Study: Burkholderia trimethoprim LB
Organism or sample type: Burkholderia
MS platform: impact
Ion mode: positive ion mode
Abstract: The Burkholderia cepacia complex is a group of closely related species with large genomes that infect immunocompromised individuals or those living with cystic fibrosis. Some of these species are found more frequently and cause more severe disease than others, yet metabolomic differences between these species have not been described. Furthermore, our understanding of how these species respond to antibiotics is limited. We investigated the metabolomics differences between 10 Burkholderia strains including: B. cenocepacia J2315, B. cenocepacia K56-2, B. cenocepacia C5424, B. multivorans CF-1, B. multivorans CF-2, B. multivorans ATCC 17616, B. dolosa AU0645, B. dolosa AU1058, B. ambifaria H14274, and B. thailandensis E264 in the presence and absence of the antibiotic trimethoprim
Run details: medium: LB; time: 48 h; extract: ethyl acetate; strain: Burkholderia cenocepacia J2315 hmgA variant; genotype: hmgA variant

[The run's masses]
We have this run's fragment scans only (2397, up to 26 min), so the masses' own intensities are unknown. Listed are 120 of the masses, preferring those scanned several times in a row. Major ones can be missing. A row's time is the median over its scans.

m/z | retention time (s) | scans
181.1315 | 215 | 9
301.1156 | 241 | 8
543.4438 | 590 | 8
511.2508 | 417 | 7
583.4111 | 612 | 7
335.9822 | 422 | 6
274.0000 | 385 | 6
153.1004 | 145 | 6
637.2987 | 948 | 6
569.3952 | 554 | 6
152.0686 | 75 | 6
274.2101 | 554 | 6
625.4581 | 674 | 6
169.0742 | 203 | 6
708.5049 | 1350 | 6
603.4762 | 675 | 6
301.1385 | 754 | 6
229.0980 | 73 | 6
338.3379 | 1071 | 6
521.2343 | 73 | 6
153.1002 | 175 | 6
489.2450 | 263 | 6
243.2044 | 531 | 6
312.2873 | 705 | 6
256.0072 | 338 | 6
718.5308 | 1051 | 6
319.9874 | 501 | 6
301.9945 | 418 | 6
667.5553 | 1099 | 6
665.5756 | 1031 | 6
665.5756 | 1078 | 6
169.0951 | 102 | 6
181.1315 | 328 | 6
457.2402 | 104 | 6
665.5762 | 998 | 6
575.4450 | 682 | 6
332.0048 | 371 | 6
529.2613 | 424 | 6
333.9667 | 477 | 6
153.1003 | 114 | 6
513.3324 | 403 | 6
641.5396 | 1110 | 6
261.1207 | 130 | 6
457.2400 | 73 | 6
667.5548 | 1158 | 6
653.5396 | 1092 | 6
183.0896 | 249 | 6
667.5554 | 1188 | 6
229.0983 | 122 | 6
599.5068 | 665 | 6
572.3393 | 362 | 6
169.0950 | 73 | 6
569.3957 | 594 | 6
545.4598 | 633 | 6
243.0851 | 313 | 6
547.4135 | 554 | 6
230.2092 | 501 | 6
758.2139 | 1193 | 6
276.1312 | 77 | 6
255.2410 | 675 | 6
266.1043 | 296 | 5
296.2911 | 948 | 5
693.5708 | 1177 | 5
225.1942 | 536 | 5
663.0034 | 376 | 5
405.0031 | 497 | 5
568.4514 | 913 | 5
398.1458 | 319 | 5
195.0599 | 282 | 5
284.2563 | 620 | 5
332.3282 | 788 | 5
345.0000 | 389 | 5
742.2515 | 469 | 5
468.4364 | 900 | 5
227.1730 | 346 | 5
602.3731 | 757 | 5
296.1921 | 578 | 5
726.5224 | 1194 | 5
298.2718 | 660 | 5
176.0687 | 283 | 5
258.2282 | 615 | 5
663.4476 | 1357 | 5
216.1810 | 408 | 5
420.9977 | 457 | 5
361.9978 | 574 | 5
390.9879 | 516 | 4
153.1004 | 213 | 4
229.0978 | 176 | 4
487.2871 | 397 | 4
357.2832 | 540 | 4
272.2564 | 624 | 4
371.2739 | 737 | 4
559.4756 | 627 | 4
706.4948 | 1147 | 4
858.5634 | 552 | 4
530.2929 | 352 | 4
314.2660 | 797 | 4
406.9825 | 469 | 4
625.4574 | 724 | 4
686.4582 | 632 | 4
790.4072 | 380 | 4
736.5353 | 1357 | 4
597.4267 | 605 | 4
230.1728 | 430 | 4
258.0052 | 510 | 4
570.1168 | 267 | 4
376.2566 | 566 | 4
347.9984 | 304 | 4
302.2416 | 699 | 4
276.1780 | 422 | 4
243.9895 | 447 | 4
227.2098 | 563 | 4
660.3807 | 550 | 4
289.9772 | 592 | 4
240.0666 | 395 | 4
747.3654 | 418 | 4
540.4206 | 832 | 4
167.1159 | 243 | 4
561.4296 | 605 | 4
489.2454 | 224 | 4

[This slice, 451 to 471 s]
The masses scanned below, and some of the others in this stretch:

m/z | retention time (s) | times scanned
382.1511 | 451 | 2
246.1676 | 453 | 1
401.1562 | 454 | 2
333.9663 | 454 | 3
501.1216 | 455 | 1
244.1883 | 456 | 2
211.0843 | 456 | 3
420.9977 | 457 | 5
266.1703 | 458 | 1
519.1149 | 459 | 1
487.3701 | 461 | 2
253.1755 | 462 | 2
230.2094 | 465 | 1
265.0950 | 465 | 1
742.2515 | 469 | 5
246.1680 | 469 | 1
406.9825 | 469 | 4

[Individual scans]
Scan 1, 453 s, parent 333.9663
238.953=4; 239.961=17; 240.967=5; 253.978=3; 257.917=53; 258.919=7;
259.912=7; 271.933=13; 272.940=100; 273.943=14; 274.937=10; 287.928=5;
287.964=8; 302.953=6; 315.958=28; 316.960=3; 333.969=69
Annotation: Reads as inorganic or metal-containing ion.

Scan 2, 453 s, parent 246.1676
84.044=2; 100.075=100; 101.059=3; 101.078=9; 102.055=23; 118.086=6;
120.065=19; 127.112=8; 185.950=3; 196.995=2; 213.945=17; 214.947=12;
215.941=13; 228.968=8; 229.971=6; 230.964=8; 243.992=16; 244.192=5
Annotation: Candidate ion formulas, none certain: C12H24NO4+ 0.18. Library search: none.

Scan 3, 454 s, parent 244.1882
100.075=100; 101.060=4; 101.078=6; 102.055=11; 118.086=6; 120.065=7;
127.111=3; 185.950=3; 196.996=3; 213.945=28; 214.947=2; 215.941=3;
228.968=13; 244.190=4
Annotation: By mass alone: 120.065 C4H10NO3+. Candidate ion formulas, none certain: C13H26NO3+ 0.33. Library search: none.

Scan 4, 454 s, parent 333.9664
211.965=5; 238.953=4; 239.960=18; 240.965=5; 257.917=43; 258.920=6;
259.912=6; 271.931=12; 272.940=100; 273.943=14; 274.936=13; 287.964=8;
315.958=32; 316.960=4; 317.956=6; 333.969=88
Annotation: Reads as inorganic or metal-containing ion.

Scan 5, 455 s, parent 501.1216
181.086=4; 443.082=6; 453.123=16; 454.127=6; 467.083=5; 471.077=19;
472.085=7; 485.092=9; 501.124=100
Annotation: Neutral losses: CH4S to 453.123. Candidate ion formulas, none certain: C23H25N4O5S2+ 0.13. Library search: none.

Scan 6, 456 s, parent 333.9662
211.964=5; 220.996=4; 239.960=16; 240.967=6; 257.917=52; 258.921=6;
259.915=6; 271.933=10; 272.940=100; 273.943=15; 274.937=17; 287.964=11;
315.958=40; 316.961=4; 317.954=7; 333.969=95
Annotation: Reads as inorganic or metal-containing ion.

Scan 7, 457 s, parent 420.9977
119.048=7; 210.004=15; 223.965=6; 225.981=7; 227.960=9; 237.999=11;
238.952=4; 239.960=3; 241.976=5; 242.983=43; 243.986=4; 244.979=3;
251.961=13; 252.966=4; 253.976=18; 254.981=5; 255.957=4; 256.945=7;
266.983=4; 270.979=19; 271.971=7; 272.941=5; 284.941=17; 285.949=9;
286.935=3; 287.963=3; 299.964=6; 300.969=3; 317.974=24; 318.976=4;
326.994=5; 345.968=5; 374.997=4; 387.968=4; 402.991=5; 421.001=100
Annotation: Reads as inorganic or metal-containing ion.

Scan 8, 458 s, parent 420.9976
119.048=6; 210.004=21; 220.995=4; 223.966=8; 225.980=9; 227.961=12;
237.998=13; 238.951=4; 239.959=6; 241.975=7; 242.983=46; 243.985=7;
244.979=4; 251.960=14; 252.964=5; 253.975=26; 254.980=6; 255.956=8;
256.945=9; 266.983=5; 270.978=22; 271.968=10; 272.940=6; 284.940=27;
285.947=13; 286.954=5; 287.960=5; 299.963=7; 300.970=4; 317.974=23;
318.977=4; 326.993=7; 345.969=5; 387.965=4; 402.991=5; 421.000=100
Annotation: Reads as inorganic or metal-containing ion.

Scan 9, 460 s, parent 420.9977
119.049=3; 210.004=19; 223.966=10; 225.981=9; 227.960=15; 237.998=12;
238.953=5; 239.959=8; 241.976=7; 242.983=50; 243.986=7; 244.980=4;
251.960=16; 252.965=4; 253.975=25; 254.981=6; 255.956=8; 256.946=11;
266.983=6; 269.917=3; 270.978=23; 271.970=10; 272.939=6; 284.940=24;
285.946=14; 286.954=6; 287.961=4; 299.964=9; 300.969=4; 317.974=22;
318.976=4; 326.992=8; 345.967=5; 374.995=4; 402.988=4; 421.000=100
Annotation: Reads as inorganic or metal-containing ion.

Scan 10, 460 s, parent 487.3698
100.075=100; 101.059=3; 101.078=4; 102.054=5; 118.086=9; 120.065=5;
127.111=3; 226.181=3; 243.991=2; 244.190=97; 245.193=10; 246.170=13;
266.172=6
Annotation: The ion is C26H51N2O6+.
Annotated peaks:
- 100.075 = C5H10NO+
- 102.054 = C4H8NO2+
- 118.086 = C5H12NO2+
- 120.065 = C4H10NO3+
- 244.190 = C13H26NO3+
- 246.170 = C12H24NO4+

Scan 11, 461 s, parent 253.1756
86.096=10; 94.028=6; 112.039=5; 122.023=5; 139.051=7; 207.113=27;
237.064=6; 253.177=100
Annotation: By mass alone: 86.096 C5H12N+. Commonly read as 86.096 (leucine or isoleucine immonium), though other structures fit. Formula: undetermined. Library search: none.

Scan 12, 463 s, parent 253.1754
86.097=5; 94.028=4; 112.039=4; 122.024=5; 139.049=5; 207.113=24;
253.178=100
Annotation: By mass alone: 86.097 C5H12N+. Commonly read as 86.097 (leucine or isoleucine immonium), though other structures fit. Formula: undetermined. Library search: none.

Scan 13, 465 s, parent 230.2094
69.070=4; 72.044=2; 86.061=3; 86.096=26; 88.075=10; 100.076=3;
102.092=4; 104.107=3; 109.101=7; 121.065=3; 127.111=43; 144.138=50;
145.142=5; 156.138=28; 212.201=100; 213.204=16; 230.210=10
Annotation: Ion C13H28NO2+, likely [M+H]+ of C13H27NO2; structure open. Class: Fatty Acyls.
Annotated peaks:
- 69.070 = C5H9+
- 86.096 = C5H12N+
- 88.075 = C4H10NO+
- 109.101 = C8H13+
- 127.111 = C8H15O+
- 144.138 = C8H18NO+
- 156.138 = C9H18NO+
- 212.201 = C13H26NO+
- 230.210 = C13H28NO2+ (precursor)
Possible structures for C13H27NO2 [M+H]+ (probability):
- N-(3-hydroxypentyl)octanamide, CCCCCCCC(=O)NCCC(O)CC 0.14
- N-(4-hydroxypentyl)octanamide, CCCCCCCC(=O)NCCCC(C)O 0.08
- N-(2-hydroxy-3-methylbutyl)octanamide, CCCCCCCC(=O)NCC(O)C(C)C 0.05
- other 0.73

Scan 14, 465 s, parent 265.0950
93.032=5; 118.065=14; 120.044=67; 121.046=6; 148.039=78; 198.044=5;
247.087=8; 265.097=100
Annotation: Ion C16H13N2O2+, likely [M+H]+ of C16H12N2O2; structure open.
Annotated peaks:
- 118.065 = C8H8N+
- 120.044 = C7H6NO+
- 148.039 = C8H6NO2+
- 247.087 = C16H11N2O+
- 265.097 = C16H13N2O2+ (precursor)
Possible structures for C16H12N2O2 [M+H]+ (probability):
- O=C1Nc2ccccc2C(=O)N2c3ccccc3CC12 0.45
- 2-hydroxy-2-(1H-indol-3-yl)-1H-indol-3-one, O=C1c2ccccc2NC1(O)c1c[nH]c2ccccc12 0.04
- other 0.51

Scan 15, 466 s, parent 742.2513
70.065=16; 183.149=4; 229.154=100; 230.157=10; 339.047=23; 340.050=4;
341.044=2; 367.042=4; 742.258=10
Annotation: Candidate ion formulas, none certain: C25H48N3O20S+ 0.85. If C25H48N3O20S+: fragment formulas: 229.154 C11H21N2O3+, 183.149 C10H19N2O+, 70.065 C4H8N+. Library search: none.

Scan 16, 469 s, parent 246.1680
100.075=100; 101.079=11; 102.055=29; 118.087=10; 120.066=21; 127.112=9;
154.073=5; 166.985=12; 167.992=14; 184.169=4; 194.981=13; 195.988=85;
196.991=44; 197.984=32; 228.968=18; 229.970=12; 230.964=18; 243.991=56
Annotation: The ion is C12H24NO4+. Some main peaks are unassigned, so the spectrum may be mixed.

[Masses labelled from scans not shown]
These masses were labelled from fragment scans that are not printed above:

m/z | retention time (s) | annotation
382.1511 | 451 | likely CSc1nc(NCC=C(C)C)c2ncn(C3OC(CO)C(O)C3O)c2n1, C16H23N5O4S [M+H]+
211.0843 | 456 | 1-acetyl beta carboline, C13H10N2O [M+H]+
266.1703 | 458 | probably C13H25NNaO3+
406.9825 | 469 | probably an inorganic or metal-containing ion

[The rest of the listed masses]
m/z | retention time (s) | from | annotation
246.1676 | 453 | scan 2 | no label
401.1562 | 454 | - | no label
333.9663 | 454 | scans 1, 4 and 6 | probably an inorganic or metal-containing ion
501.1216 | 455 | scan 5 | no label
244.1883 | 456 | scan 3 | no label
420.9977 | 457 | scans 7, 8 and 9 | probably an inorganic or metal-containing ion
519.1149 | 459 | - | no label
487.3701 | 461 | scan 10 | C26H51N2O6+
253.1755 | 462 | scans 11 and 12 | no label
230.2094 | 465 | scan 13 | probably C13H27NO2 [M+H]+
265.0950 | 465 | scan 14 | probably C16H12N2O2 [M+H]+
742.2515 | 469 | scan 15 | no label
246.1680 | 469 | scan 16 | probably C12H24NO4+ (the spectrum may be mixed)